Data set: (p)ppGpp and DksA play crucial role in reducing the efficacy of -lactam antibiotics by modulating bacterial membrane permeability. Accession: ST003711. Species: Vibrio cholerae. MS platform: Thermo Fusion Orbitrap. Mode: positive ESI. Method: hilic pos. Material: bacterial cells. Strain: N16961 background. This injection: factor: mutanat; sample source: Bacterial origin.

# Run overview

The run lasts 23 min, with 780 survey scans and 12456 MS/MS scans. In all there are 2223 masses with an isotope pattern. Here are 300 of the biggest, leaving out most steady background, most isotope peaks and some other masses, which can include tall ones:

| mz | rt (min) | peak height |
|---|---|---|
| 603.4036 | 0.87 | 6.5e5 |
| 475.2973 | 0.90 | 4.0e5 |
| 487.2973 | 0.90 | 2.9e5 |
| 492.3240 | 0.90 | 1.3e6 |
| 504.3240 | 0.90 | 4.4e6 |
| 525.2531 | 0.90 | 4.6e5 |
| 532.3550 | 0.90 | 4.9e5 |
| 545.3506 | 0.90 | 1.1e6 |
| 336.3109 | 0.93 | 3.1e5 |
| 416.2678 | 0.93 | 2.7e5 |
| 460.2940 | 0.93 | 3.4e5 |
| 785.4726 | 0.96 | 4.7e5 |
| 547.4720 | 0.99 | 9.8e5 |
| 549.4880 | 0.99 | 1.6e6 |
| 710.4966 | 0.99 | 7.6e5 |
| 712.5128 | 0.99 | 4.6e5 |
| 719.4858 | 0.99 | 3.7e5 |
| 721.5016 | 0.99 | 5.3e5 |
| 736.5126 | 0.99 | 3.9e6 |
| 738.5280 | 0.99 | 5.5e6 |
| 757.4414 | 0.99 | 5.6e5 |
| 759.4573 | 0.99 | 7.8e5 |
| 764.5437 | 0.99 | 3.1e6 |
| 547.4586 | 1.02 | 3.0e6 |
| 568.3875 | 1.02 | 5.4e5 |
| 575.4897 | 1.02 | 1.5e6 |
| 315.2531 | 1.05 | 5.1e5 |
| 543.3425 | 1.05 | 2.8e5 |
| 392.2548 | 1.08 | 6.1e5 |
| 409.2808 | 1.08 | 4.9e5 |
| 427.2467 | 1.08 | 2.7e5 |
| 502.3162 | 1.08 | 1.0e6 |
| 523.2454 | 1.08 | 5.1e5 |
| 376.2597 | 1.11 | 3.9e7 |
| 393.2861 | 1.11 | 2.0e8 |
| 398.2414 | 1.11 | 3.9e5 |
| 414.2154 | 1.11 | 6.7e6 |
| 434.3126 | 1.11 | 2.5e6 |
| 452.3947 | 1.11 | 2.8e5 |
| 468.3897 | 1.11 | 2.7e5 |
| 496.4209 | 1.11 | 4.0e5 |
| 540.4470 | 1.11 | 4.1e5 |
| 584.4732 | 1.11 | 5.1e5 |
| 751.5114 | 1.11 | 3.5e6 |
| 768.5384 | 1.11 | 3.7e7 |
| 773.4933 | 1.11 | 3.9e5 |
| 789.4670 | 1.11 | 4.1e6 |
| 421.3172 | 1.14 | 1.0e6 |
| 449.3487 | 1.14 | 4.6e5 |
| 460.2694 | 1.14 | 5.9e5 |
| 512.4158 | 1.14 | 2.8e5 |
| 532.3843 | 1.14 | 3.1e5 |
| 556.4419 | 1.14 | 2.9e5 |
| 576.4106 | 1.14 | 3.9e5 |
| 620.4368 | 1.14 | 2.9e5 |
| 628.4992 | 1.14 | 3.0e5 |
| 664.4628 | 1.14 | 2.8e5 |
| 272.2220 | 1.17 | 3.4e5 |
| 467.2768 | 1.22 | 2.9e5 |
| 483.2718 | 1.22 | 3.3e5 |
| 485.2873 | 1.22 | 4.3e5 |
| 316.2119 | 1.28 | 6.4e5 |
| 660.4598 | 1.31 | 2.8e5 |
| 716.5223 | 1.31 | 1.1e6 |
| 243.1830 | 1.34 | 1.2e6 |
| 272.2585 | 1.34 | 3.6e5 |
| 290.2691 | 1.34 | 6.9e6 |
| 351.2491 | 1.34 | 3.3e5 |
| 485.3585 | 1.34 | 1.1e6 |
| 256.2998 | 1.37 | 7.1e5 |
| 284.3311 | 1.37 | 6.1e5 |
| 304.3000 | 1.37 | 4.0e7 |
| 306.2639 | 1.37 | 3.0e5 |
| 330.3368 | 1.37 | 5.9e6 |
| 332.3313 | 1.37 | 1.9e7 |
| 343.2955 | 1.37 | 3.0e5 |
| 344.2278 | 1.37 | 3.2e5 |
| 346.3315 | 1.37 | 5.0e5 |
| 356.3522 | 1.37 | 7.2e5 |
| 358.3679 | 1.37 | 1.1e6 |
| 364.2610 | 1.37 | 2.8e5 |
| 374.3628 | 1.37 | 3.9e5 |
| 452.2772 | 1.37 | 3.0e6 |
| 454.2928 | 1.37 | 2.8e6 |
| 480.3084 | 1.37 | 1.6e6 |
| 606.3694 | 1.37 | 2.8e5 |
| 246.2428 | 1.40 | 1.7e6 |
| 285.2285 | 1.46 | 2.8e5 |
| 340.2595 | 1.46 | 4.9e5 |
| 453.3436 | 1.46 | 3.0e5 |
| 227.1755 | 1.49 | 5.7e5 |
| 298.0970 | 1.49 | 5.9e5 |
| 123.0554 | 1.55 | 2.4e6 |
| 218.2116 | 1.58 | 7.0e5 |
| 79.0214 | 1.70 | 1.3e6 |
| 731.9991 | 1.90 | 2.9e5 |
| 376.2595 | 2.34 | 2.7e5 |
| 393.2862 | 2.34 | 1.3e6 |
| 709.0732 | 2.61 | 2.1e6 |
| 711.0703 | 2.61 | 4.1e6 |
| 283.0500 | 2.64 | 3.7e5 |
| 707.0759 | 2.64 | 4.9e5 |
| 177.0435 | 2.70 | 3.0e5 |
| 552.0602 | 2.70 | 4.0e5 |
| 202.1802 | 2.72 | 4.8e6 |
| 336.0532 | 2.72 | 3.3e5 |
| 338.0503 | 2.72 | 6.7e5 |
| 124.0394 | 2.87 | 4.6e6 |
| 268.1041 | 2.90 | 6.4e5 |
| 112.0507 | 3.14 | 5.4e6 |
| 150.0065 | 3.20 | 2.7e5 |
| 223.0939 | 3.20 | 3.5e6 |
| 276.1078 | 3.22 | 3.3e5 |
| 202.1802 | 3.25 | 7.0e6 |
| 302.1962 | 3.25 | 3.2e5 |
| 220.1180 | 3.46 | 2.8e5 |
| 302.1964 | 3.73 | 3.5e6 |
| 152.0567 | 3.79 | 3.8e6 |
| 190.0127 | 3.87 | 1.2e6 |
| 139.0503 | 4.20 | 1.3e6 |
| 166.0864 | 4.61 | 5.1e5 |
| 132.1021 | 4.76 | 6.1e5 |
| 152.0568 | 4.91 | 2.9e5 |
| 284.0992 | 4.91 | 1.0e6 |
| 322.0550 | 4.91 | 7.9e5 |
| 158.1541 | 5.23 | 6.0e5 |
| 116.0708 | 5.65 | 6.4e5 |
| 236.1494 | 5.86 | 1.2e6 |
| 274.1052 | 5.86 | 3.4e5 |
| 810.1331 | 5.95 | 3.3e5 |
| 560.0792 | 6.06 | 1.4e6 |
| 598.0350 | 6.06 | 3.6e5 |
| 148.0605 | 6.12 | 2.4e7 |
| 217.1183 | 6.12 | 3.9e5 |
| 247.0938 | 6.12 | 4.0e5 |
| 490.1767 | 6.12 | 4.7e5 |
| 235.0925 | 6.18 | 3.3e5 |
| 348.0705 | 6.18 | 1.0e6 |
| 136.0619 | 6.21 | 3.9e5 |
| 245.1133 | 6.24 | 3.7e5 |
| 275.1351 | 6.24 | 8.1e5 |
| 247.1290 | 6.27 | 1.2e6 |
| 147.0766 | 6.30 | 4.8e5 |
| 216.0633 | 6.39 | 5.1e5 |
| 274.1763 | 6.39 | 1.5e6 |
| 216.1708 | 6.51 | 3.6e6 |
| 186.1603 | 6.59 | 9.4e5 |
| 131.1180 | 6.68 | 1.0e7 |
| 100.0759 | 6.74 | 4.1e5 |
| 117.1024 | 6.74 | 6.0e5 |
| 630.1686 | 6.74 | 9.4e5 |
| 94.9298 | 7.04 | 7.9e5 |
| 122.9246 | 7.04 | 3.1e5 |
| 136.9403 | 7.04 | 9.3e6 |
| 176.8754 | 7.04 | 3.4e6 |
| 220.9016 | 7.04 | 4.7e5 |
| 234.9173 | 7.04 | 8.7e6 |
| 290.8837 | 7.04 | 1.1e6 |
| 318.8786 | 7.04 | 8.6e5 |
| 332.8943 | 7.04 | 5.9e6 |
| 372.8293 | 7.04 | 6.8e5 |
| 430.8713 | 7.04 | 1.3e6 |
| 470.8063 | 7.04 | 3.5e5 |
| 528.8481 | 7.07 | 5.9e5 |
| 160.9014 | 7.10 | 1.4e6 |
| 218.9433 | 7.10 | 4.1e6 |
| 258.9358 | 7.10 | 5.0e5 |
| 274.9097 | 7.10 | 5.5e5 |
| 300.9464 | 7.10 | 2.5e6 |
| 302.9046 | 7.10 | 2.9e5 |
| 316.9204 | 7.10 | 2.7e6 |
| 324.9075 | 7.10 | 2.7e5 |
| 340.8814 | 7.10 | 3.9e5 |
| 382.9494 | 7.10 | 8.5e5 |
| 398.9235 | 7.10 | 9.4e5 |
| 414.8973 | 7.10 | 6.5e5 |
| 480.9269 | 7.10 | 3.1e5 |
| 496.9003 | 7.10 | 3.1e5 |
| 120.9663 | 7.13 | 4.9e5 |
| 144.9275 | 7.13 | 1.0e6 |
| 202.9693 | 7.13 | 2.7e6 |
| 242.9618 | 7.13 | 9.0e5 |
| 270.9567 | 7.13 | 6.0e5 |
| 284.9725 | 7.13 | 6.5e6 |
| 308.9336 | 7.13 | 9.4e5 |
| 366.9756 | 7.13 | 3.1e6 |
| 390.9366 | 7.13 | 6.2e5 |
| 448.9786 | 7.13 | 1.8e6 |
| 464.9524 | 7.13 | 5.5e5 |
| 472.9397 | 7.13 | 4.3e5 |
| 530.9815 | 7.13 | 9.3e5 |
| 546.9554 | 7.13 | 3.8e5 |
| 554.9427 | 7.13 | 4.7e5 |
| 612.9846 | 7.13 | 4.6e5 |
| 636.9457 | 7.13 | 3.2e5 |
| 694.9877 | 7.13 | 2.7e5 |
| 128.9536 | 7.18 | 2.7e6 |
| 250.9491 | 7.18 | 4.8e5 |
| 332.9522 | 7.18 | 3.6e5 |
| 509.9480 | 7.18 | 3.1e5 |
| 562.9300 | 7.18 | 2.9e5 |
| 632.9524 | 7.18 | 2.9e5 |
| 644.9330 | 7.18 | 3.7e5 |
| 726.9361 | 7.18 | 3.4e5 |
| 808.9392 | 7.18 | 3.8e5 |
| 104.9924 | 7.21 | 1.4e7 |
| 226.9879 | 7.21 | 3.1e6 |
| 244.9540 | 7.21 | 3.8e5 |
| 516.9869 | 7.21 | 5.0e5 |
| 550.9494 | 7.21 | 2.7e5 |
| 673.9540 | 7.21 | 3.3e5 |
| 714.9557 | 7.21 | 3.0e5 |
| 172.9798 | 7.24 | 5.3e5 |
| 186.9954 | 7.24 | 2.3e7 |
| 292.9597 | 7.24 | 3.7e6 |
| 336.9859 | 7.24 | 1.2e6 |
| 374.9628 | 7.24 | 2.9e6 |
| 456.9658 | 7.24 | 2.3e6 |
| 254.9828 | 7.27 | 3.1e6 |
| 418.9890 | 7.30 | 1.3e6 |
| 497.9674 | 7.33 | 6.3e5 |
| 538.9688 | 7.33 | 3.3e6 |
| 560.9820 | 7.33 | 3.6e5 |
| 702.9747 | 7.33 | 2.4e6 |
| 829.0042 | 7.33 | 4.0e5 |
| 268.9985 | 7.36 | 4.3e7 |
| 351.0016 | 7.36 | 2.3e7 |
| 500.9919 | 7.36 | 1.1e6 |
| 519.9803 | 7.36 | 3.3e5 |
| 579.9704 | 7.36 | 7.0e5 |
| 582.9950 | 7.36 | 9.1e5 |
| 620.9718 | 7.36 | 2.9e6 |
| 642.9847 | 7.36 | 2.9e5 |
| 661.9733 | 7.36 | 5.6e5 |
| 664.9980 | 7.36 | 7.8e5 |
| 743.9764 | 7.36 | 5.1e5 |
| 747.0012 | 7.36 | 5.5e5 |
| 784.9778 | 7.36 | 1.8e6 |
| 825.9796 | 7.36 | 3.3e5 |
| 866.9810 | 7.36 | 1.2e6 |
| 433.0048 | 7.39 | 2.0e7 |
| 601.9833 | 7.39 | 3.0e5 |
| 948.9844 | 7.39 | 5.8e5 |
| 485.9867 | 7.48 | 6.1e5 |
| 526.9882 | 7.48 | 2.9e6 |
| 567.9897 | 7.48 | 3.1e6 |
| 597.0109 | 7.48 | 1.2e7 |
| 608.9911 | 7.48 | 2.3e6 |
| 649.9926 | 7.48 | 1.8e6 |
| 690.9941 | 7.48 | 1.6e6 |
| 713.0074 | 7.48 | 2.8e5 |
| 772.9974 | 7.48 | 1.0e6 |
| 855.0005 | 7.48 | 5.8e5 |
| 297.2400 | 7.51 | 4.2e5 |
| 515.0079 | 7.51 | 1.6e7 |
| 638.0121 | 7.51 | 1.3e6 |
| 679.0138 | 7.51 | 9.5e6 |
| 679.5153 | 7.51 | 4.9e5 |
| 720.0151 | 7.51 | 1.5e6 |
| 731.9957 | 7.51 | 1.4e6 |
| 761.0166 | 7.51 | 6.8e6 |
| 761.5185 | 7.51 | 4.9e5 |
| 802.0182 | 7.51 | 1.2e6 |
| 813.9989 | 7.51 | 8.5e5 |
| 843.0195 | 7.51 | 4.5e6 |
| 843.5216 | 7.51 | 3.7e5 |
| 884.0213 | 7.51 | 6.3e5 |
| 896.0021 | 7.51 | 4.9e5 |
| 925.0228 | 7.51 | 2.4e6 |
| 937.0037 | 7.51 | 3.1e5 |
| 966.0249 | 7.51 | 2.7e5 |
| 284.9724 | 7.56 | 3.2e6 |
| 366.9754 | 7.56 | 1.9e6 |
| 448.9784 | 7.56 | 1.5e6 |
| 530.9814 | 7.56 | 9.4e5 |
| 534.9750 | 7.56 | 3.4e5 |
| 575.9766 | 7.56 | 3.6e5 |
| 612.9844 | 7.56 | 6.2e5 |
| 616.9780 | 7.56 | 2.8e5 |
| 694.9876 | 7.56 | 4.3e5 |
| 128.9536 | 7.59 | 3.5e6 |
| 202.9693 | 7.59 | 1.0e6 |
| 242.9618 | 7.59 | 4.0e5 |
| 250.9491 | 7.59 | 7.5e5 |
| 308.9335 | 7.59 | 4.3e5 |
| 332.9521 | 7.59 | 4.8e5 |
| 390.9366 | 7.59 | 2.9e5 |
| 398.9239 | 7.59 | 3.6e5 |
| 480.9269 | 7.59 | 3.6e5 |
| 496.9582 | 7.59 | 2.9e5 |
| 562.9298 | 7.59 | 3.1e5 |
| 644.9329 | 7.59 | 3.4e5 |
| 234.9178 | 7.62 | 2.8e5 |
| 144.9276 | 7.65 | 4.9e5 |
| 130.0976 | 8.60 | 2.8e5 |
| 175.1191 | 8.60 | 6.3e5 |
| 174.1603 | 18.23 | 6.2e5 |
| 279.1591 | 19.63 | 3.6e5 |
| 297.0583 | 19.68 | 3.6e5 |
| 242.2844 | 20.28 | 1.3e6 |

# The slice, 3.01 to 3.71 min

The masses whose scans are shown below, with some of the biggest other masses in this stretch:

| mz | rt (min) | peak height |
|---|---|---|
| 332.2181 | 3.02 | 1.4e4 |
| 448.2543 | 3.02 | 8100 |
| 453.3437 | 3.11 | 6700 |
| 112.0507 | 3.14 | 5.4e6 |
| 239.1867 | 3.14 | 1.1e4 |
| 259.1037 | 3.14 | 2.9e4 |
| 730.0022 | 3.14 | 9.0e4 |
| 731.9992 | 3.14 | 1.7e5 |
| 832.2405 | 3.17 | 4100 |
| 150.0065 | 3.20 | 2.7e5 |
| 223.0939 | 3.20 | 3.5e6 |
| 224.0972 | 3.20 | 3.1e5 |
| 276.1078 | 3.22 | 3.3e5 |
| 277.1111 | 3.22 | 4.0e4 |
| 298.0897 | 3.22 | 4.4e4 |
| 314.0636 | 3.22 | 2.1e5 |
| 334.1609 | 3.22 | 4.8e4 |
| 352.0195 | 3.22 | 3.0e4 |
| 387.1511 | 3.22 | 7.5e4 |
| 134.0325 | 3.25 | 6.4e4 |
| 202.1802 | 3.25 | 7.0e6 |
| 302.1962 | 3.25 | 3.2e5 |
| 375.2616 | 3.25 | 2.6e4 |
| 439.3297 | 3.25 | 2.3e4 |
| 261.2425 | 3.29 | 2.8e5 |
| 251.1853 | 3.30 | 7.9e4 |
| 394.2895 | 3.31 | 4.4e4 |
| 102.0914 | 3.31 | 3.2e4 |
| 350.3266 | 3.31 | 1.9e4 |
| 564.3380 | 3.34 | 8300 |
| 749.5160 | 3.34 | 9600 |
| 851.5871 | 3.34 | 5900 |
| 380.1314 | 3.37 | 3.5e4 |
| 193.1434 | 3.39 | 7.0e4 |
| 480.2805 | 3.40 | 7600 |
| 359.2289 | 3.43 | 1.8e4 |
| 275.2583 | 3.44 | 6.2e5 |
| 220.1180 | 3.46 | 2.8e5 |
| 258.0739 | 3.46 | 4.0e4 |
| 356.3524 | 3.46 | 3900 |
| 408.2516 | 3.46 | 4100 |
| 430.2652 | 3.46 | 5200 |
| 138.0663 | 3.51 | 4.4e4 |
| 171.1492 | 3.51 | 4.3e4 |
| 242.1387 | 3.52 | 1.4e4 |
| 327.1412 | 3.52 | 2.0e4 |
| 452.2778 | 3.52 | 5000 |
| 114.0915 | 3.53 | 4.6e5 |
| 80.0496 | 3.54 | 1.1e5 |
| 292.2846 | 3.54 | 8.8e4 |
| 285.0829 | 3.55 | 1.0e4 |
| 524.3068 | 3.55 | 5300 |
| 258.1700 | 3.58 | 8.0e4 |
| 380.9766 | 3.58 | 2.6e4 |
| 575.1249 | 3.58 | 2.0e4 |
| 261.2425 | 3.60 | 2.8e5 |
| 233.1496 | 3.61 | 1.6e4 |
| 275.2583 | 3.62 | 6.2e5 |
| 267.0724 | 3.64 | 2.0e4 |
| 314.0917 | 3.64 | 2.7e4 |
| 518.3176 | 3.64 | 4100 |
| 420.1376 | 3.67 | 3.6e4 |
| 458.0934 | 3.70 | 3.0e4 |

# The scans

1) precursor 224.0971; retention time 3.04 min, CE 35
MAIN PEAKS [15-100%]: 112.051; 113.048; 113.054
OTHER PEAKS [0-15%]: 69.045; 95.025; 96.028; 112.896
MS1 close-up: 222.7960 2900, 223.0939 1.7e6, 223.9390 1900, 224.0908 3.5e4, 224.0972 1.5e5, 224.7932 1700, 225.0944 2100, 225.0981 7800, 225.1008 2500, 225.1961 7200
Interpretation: The ion is C8H11N6O2+. What was isolated is the M+1 isotope of that ion. (p = 0.98)

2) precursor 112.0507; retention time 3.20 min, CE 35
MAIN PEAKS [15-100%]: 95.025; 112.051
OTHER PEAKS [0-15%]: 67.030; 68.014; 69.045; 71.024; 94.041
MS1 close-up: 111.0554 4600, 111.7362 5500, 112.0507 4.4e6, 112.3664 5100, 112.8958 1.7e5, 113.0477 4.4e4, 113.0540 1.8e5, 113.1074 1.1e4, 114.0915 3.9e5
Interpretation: Level 2: Cytosine | C4H5N3O | [M+H]+ | N=c1ccnc(O)[nH]1. Class: Organoheterocyclic compounds / Diazines.
Assigned peaks: 112.051 C4H6N3O+ (precursor); 95.025 C4H3N2O+ (loss of NH3); 94.041 C4H4N3+ (loss of H2O); 71.024 C2H3N2O+ (loss of C2H3N); 69.045 C3H5N2+ (loss of HNCO); 68.014 C3H2NO+ (loss of CH4N2); 67.030 C3H3N2+ (loss of CH3NO)

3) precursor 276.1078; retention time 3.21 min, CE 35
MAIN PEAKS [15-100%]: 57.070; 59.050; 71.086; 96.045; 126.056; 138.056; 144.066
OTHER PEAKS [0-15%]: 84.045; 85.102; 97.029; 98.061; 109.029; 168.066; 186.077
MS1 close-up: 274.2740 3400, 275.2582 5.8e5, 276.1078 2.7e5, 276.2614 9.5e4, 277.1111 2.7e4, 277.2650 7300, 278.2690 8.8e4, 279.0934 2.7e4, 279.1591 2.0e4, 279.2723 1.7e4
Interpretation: [M+H-H2O]+ of C11H19NO8, probably N-Acetylmuramic Acid, CC(=O)NC1C(O)OC(CO)C(O)C1OC(C)C(=O)O. (p = 0.80). Likely class: Organooxygen compounds.
Possible structures (probability): N-Acetylmuramic Acid, CC(=O)NC1C(O)OC(CO)C(O)C1OC(C)C(=O)O as [M+H-H2O]+ 0.87; CC(=O)NC1C2COC(O2)C(O)C1OC(C)C(=O)O as [M+H]+ 0.03; other 0.10
Assigned peaks: 186.077 C8H12NO4+ (loss of C3H6O3); 168.066 C8H10NO3+; 144.066 C6H10NO3+; 138.056 C7H8NO2+; 126.056 C6H8NO2+; 109.029 C6H5O2+; 98.061 C5H8NO+; 97.029 C5H5O2+; 96.045 C5H6NO+; 85.102 C6H13+; 84.045 C4H6NO+; 71.086 C5H11+; 59.050 C3H7O+; 57.070 C4H9+

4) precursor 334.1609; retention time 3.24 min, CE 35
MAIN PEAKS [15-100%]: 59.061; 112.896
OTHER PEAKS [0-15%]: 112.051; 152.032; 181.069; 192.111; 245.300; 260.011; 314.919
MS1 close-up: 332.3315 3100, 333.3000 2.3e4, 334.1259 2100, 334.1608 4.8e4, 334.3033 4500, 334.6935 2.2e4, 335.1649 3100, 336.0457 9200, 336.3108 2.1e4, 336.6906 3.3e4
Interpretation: No annotation.

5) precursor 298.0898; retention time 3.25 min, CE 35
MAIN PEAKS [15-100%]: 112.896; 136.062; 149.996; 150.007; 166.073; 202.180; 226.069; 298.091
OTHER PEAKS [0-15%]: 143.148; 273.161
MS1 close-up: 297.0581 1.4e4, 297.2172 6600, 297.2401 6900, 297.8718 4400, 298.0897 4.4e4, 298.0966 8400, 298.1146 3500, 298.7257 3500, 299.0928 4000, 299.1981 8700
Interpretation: Ion formula probably C11H17NNaO7+. This scan alone may not settle the call. Some main peaks are unassigned, so the spectrum may be mixed.

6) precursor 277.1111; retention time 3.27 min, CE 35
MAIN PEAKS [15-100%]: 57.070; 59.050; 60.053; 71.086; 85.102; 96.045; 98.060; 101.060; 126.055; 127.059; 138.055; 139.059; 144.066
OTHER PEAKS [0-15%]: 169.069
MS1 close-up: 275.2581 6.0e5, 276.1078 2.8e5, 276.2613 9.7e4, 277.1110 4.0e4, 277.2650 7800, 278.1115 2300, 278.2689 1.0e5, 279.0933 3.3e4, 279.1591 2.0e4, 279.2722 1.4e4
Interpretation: The ion is C11H18NO7+. (p = 0.98) Likely class: Organooxygen compounds. What was isolated is the M+1 isotope of that ion.

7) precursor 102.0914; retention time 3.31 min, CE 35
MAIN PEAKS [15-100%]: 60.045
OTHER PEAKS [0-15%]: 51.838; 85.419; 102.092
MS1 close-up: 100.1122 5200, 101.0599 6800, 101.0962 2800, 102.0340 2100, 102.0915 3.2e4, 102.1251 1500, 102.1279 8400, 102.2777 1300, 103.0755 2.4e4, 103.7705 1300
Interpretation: The ion is C5H12NO+. This scan alone may not settle the call. (p = 0.98).
Assigned peaks: 102.092 C5H12NO+ (precursor); 60.045 C2H6NO+ (loss of C3H6)

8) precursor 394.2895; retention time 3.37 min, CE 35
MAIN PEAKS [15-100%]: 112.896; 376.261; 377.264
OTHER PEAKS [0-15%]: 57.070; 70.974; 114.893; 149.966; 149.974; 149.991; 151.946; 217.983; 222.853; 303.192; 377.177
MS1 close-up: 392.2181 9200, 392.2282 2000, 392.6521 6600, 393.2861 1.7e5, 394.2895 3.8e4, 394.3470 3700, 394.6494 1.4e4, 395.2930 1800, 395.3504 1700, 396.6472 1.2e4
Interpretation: Ion formula probably C21H37N4O3+. What was isolated is the M+1 isotope of that ion.

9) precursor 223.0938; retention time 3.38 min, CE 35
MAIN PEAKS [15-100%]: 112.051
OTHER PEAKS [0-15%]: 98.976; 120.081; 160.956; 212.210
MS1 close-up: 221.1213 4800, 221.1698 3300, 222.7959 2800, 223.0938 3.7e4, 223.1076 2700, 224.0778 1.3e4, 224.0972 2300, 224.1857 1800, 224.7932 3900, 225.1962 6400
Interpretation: Elutes with scan 2, and together they fit one molecule, C4H5N3O, as [M+H]+ there and [2M+H]+ here. That would make the ion C8H11N6O2+.
Assigned peaks: 112.051 C4H6N3O+

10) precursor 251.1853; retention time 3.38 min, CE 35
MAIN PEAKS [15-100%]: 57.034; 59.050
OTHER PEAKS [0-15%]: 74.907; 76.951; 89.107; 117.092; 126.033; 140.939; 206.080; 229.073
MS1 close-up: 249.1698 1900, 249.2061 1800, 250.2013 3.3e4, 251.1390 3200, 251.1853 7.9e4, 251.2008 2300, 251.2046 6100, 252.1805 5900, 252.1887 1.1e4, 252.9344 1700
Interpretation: Tentatively Tetrapropylene glycol, CC(O)COC(C)COC(C)COC(C)CO or a related isomer (C12H26O5, [M+H]+). (p = 0.51). Likely class: Organooxygen compounds.
Possible structures for C12H26O5 [M+H]+ (probability): Tetrapropylene glycol, CC(O)COC(C)COC(C)COC(C)CO 0.37; CC(O)COCC(C)OC(C)COCC(C)O 0.07; 1-[2-[2-(2-hydroxypropoxy)propoxy]propoxy]propan-2-ol, CC(O)COCC(C)OCC(C)OCC(C)O 0.06; 3-[3-[3-(3-hydroxypropoxy)propoxy]propoxy]propan-1-ol, OCCCOCCCOCCCOCCCO 0.04; other 0.46
Assigned peaks: 117.092 C6H13O2+; 59.050 C3H7O+; 57.034 C3H5O+

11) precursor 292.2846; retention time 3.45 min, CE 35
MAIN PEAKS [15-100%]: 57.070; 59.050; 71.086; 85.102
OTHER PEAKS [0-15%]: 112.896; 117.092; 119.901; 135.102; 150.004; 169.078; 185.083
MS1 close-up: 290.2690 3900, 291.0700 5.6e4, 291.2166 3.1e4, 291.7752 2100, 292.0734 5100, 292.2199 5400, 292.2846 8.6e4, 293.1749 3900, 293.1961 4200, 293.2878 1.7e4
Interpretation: Likely formula C16H34O3 ([M+NH4]+, ion C16H38NO3+). (p = 0.95).
Assigned peaks: 135.102 C6H15O3+; 117.092 C6H13O2+; 85.102 C6H13+; 71.086 C5H11+; 59.050 C3H7O+; 57.070 C4H9+

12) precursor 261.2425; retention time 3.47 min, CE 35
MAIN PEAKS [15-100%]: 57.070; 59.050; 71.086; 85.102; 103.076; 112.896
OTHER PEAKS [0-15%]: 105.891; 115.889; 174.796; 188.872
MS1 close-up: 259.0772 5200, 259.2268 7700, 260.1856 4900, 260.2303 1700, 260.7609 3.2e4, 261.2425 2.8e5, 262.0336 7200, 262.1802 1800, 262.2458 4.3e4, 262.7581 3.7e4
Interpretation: Likely formula C15H32O3 ([M+H]+, ion C15H33O3+). (p = 0.97). Likely class: Organooxygen compounds.
Possible structures for C15H32O3 [M+H]+ (probability): 1-[2-(2-methoxyethoxy)ethoxy]decane, CCCCCCCCCCOCCOCCOC 0.45; other 0.55
Assigned peaks: 103.076 C5H11O2+; 85.102 C6H13+; 71.086 C5H11+; 59.050 C3H7O+; 57.070 C4H9+

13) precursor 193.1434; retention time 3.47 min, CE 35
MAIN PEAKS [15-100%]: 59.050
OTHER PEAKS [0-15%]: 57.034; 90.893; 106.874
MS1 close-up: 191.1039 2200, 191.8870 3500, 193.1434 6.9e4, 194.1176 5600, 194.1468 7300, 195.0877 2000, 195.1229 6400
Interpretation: The ion is C9H21O4+. (p = 0.98).
Assigned peaks: 59.050 C3H7O+; 57.034 C3H5O+

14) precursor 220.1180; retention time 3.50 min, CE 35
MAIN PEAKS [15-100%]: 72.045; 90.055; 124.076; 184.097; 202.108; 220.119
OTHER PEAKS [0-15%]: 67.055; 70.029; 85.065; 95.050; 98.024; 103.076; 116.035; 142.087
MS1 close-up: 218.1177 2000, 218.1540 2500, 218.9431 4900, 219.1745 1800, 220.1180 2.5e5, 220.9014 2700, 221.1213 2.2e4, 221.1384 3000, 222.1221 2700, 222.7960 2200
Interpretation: [M+H]+ of pantothenic acid (C9H17NO5); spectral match. CC(C)(CO)C(O)C(=O)NCCC(=O)O. Class: Organic oxygen compounds / Organooxygen compounds.
Assigned peaks: 220.119 C9H18NO5+ (precursor); 202.108 C9H16NO4+ (loss of H2O); 184.097 C9H14NO3+ (loss of 2 H2O); 142.087 C7H12NO2+ (loss of C2H6O3); 124.076 C7H10NO+; 116.035 C4H6NO3+; 103.076 C5H11O2+; 98.024 C4H4NO2+; 95.050 C6H7O+; 90.055 C3H8NO2+; 85.065 C5H9O+; 72.045 C3H6NO+; 70.029 C3H4NO+; 67.055 C5H7+

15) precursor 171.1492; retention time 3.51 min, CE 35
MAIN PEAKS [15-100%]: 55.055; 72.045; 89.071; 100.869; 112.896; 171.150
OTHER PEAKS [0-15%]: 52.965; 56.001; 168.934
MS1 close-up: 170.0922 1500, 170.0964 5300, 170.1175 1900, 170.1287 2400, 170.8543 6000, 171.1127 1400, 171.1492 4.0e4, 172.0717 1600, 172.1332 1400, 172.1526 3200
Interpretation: Likely formula C9H18N2O ([M+H]+, ion C9H19N2O+). (p = 0.93).
Possible structures for C9H18N2O [M+H]+ (probability): 3-Cyclohexyl-1,1-dimethylurea, CN(C)C(=O)NC1CCCCC1 0.19; other 0.81
Assigned peaks: 171.150 C9H19N2O+ (precursor); 89.071 C3H9N2O+ (loss of C6H10); 72.045 C3H6NO+ (loss of C6H13N); 55.055 C4H7+

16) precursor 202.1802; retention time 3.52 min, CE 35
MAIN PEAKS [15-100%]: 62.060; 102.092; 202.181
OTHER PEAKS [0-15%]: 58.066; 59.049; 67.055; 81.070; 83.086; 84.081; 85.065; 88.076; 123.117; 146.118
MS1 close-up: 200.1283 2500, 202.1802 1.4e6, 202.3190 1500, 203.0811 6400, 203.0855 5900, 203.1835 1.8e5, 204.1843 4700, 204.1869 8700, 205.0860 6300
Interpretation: [M+H]+ of 4-Hydroxy-1-(2-hydroxyethyl)-2,2,6,6-tetramethylpiperidine (C11H23NO2); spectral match. CC1(C)CC(O)CC(C)(C)N1CCO.
Assigned peaks: 202.181 C11H24NO2+ (precursor); 146.118 C7H16NO2+ (loss of C4H8); 123.117 C9H15+; 102.092 C5H12NO+; 88.076 C4H10NO+; 85.065 C5H9O+; 84.081 C5H10N+ tetrahydropyridinium (piperidine type); 83.086 C6H11+; 81.070 C6H9+; 67.055 C5H7+; 62.060 C2H8NO+; 59.049 C3H7O+

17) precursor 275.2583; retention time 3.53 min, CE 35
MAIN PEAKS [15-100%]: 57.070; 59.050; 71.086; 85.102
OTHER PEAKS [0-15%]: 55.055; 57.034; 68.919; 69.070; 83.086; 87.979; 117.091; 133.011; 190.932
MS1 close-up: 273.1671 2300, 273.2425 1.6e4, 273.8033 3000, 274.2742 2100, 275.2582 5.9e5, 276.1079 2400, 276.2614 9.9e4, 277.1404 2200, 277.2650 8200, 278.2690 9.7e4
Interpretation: Likely formula C16H34O3 ([M+H]+, ion C16H35O3+). (p = 0.99).
Possible structures for C16H34O3 [M+H]+ (probability): 1-(1-decoxypropan-2-yloxy)propan-2-ol, CCCCCCCCCCOCC(C)OCC(C)O 0.11; CC(C)CCCC(C)CCOCC(C)OCC(C)O (in silico) 0.08; other 0.81
Assigned peaks: 117.091 C6H13O2+; 85.102 C6H13+; 71.086 C5H11+; 59.050 C3H7O+; 57.070 C4H9+

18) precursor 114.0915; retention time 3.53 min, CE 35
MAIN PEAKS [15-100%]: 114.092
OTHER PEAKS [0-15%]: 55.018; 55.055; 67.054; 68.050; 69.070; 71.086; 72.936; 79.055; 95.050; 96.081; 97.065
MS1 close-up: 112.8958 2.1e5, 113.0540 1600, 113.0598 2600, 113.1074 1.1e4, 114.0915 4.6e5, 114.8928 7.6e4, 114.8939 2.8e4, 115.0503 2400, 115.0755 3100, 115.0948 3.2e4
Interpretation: The ion is C6H12NO+. (p = 1.00).
Assigned peaks: 114.092 C6H12NO+ (precursor); 97.065 C6H9O+ (loss of NH3); 96.081 C6H10N+ (loss of H2O); 79.055 C6H7+ (loss of H2O + NH3); 71.086 C5H11+ (loss of HNCO); 69.070 C5H9+ (loss of CH3NO); 68.050 C4H6N+ (loss of C2H6O); 67.054 C5H7+ (loss of CH5NO); 55.055 C4H7+ (loss of C2H5NO); 55.018 C3H3O+ (loss of C3H9N)

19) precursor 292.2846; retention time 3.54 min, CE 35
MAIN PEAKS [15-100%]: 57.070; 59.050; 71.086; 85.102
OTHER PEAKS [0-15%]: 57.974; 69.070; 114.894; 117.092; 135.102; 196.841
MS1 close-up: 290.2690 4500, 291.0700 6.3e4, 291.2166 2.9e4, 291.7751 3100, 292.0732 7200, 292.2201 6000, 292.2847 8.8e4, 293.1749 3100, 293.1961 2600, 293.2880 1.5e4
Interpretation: Likely formula C16H34O3 ([M+NH4]+, ion C16H38NO3+). (p = 0.95).
Assigned peaks: 135.102 C6H15O3+; 117.092 C6H13O2+; 85.102 C6H13+; 71.086 C5H11+; 59.050 C3H7O+; 57.070 C4H9+

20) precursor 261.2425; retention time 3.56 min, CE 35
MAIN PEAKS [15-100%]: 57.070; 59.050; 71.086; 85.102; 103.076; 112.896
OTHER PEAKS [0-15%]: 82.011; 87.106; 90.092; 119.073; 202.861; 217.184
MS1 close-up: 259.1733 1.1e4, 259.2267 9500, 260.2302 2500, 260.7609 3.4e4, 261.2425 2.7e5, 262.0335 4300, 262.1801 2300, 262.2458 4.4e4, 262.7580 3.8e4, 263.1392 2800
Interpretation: Likely formula C15H32O3 ([M+H]+, ion C15H33O3+). (p = 0.96). Likely class: Organooxygen compounds.
Possible structures for C15H32O3 [M+H]+ (probability): 1-[2-(2-methoxyethoxy)ethoxy]decane, CCCCCCCCCCOCCOCCOC 0.45; other 0.55
Assigned peaks: 103.076 C5H11O2+; 85.102 C6H13+; 71.086 C5H11+; 59.050 C3H7O+; 57.070 C4H9+

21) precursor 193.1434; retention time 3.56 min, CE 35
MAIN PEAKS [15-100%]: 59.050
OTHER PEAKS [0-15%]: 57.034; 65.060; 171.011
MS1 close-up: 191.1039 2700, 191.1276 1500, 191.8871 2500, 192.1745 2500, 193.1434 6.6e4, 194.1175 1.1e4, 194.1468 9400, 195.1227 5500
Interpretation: The ion is C9H21O4+. (p = 0.99).
Assigned peaks: 59.050 C3H7O+; 57.034 C3H5O+

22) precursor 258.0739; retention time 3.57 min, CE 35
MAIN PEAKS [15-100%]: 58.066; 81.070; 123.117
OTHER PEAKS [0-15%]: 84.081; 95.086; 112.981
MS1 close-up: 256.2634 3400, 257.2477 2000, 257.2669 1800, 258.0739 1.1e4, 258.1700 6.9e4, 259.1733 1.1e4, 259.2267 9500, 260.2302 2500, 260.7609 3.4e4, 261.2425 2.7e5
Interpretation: Comes out with scan 14, and together they fit one molecule, C9H17NO5, as [M+H]+ there and [M+K]+ here. That would make the ion C9H17KNO5+.
Assigned peaks: 95.086 C7H11+; 84.081 C5H10N+; 81.070 C6H9+; 58.066 C3H8N+

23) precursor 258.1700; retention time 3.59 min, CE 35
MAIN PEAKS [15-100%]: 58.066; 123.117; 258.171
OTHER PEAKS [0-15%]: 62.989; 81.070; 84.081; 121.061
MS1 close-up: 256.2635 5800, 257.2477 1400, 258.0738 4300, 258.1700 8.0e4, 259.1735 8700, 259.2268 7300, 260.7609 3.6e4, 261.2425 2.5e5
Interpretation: Likely formula C13H23NO4 ([M+H]+, ion C13H24NO4+). (p = 0.99).
Possible structures for C13H23NO4 [M+H]+ (probability): 4-oxo-4-(2,2,6,6-tetramethylpiperidin-4-yl)oxybutanoic acid, CC1(C)CC(OC(=O)CCC(=O)O)CC(C)(C)N1 0.23; COC(=O)CC(=O)OC1CC(C)(C)NC(C)(C)C1 0.07; other 0.70
Assigned peaks: 258.171 C13H24NO4+ (precursor); 123.117 C9H15+; 84.081 C5H10N+; 81.070 C6H9+; 58.066 C3H8N+

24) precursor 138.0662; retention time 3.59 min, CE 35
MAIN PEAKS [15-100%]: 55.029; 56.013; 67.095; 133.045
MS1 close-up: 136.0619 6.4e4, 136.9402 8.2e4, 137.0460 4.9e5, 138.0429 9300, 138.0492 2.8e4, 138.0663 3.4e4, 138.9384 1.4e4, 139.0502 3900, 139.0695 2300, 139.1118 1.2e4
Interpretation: The ion is C6H8N3O+. (p = 0.97).
Possible structures for C6H7N3O [M+H]+ (probability): 2-ethyl-4H-imidazo[4,5-d][1,3]oxazole, CCc1nc2[nH]cnc2o1 0.28; 1-ethyl-4-hydroxypyrazole-3-carbonitrile, CCn1cc(O)c(C#N)n1 0.05; 4,6-dimethyl-1,3,5-triazine-2-carbaldehyde, Cc1nc(C)nc(C=O)n1 0.04; other 0.63
Assigned peaks: 56.013 C2H2NO+ (loss of C4H6N2); 55.029 C2H3N2+ (loss of C4H5NO)

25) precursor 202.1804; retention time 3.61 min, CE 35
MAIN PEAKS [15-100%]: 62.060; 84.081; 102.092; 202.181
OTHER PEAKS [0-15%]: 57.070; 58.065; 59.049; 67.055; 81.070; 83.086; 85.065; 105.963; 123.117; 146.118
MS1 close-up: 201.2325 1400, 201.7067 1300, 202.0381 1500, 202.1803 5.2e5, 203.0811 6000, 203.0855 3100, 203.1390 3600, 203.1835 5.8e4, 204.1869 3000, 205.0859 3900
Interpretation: [M+H]+, C11H23NO2, CC1(C)CC(O)CC(C)(C)N1CCO, 4-Hydroxy-1-(2-hydroxyethyl)-2,2,6,6-tetramethylpiperidine [level 2].
Assigned peaks: 202.181 C11H24NO2+ (precursor); 146.118 C7H16NO2+ (loss of C4H8); 123.117 C9H15+; 102.092 C5H12NO+; 85.065 C5H9O+; 84.081 C5H10N+ tetrahydropyridinium (piperidine type); 83.086 C6H11+; 81.070 C6H9+; 67.055 C5H7+; 62.060 C2H8NO+; 59.049 C3H7O+; 58.065 C3H8N+; 57.070 C4H9+

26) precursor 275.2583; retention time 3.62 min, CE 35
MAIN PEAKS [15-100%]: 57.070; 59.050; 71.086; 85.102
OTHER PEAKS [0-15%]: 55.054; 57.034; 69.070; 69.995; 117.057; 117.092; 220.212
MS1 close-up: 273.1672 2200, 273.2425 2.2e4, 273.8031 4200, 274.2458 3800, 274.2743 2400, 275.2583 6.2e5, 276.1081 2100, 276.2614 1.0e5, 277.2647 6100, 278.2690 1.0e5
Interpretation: Likely formula C16H34O3 ([M+H]+, ion C16H35O3+). (p = 0.99).
Possible structures for C16H34O3 [M+H]+ (probability): 1-(1-decoxypropan-2-yloxy)propan-2-ol, CCCCCCCCCCOCC(C)OCC(C)O 0.11; CC(C)CCCC(C)CCOCC(C)OCC(C)O (in silico) 0.08; other 0.81
Assigned peaks: 117.092 C6H13O2+; 85.102 C6H13+; 71.086 C5H11+; 59.050 C3H7O+; 57.070 C4H9+

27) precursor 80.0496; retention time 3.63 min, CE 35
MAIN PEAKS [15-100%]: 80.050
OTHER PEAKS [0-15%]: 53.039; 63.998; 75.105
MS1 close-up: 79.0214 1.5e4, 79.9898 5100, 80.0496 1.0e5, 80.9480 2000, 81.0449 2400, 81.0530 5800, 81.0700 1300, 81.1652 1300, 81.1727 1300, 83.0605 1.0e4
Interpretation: The ion is C5H6N+. Possibly formed in the source. (p = 1.00).
Assigned peaks: 80.050 C5H6N+ (precursor); 53.039 C4H5+ (loss of HCN)

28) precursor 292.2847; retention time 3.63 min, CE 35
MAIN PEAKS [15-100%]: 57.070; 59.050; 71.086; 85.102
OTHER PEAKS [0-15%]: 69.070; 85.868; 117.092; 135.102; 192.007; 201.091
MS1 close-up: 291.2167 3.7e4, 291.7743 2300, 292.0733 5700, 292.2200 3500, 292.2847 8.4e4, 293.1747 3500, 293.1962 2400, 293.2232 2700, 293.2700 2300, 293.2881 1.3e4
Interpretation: Likely formula C16H34O3 ([M+NH4]+, ion C16H38NO3+). (p = 0.95).
Assigned peaks: 135.102 C6H15O3+; 117.092 C6H13O2+; 85.102 C6H13+; 71.086 C5H11+; 59.050 C3H7O+; 57.070 C4H9+

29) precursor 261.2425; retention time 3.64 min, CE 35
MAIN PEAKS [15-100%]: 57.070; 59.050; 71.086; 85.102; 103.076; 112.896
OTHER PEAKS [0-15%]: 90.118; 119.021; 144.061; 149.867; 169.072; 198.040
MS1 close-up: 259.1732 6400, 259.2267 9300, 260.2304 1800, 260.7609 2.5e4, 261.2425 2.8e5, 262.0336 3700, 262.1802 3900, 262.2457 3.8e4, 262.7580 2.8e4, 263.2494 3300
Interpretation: Likely formula C15H32O3 ([M+H]+, ion C15H33O3+). (p = 0.97). Likely class: Organooxygen compounds.
Possible structures for C15H32O3 [M+H]+ (probability): 1-[2-(2-methoxyethoxy)ethoxy]decane, CCCCCCCCCCOCCOCCOC 0.45; other 0.55
Assigned peaks: 103.076 C5H11O2+; 85.102 C6H13+; 71.086 C5H11+; 59.050 C3H7O+; 57.070 C4H9+

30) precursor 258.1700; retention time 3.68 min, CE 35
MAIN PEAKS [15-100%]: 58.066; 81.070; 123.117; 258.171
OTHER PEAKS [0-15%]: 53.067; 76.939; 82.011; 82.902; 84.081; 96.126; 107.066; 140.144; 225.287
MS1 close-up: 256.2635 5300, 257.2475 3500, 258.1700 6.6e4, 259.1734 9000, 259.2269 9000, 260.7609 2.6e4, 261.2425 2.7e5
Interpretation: Likely formula C13H23NO4 ([M+H]+, ion C13H24NO4+). (p = 0.97).
Possible structures for C13H23NO4 [M+H]+ (probability): 4-oxo-4-(2,2,6,6-tetramethylpiperidin-4-yl)oxybutanoic acid, CC1(C)CC(OC(=O)CCC(=O)O)CC(C)(C)N1 0.23; COC(=O)CC(=O)OC1CC(C)(C)NC(C)(C)C1 0.07; other 0.70
Assigned peaks: 258.171 C13H24NO4+ (precursor); 140.144 C9H18N+; 123.117 C9H15+; 84.081 C5H10N+; 81.070 C6H9+; 58.066 C3H8N+

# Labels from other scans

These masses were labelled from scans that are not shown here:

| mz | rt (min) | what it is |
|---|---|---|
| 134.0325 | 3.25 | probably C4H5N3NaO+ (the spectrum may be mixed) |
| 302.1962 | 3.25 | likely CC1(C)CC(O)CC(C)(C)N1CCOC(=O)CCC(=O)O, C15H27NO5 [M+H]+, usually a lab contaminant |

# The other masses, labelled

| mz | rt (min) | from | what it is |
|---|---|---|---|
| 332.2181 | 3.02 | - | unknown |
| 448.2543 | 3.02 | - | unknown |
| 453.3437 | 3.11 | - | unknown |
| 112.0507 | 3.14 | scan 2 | putatively Cytosine, C4H5N3O [M+H]+ |
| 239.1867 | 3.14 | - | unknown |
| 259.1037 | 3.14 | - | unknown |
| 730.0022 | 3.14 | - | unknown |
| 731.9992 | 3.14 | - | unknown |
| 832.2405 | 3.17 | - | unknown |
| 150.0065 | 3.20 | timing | probably [M+K]+ of the molecule that gives 112.0507 (putatively Cytosine) |
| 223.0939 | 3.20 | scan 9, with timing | probably [2M+H]+ of the molecule that gives 112.0507 (putatively Cytosine) |
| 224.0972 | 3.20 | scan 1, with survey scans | probably an isotope peak of 223.0939 |
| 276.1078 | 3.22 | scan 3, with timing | likely N-Acetylmuramic Acid, C11H19NO8 [M+H-H2O]+, though it may just be [M+H]+ of the molecule that gives 298.0897 (tentatively C11H17NO7) |
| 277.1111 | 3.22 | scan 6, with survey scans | probably an isotope peak of 276.1078 |
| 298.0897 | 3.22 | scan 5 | tentatively C11H17NNaO7+ (the spectrum may be mixed), which with 314.0636 fits [M+Na]+ of C11H17NO7 |
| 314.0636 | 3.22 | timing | probably [M+K]+ of the molecule that gives 298.0897 (tentatively C11H17NO7) |
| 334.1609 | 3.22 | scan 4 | unknown |
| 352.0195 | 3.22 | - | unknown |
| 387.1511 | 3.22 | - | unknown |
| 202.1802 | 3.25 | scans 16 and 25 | putatively 4-Hydroxy-1-(2-hydroxyethyl)-2,2,6,6-tetramethylpiperidine, C11H23NO2 [M+H]+, usually a lab contaminant |
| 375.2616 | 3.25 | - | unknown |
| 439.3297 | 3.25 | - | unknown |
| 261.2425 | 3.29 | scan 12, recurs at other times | probably C15H32O3 [M+H]+ (perhaps background, or a peak's tail) |
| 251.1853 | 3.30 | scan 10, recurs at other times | tentatively Tetrapropylene glycol or an isomer, C12H26O5 [M+H]+, usually a lab contaminant (perhaps background, or a peak's tail) |
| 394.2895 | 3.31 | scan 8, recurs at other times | perhaps an isotope peak of C21H37N4O3+ (perhaps background, or a peak's tail) |
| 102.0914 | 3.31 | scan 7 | probably C5H12NO+ |
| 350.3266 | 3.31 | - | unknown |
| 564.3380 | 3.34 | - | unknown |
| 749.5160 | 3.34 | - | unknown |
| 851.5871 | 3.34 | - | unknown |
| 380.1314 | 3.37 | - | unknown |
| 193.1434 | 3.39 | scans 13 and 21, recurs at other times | C9H21O4+ (perhaps background, or a peak's tail) |
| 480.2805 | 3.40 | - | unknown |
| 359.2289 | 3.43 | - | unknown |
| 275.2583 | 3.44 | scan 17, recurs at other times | probably C16H34O3 [M+H]+ (perhaps background, or a peak's tail) |
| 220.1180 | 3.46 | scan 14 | putatively pantothenic acid, C9H17NO5 [M+H]+ |
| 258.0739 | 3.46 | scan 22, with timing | probably [M+K]+ of the molecule that gives 220.1180 (putatively pantothenic acid) |
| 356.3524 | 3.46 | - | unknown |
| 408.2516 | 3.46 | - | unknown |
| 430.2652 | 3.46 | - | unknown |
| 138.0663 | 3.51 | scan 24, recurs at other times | C6H8N3O+ (perhaps background, or a peak's tail) |
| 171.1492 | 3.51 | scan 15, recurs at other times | probably C9H18N2O [M+H]+ (perhaps background, or a peak's tail) |
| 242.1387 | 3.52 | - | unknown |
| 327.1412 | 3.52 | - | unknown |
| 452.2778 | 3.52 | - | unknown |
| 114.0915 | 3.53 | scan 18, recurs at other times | C6H12NO+ (perhaps background, or a peak's tail) |
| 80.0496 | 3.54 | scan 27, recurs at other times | C5H6N+ (perhaps background, or a peak's tail) |
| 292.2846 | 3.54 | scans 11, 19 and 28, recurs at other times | probably C16H34O3 [M+NH4]+ (perhaps background, or a peak's tail) |
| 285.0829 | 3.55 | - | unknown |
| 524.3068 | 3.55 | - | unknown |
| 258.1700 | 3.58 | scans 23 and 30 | probably C13H23NO4 [M+H]+ |
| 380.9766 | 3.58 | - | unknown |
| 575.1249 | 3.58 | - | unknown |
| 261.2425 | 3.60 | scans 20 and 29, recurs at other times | probably C15H32O3 [M+H]+ (perhaps background, or a peak's tail) |
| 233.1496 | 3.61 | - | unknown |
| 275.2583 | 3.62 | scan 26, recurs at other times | probably C16H34O3 [M+H]+ (perhaps background, or a peak's tail) |
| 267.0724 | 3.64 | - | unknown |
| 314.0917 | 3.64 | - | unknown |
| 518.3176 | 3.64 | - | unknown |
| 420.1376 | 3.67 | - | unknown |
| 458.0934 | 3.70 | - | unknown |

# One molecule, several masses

- At 3.14 min, 3 masses probably come from one molecule, putatively Cytosine (C4H5N3O): 112.0507 [M+H]+, 150.0065 [M+K]+ and 223.0939 [2M+H]+.
- At 3.22 min, 2 masses probably come from one molecule, C11H17NO7: 298.0897 [M+Na]+ and 314.0636 [M+K]+.
- At 3.46 min, 2 masses probably come from one molecule, putatively pantothenic acid (C9H17NO5): 220.1180 [M+H]+ and 258.0739 [M+K]+.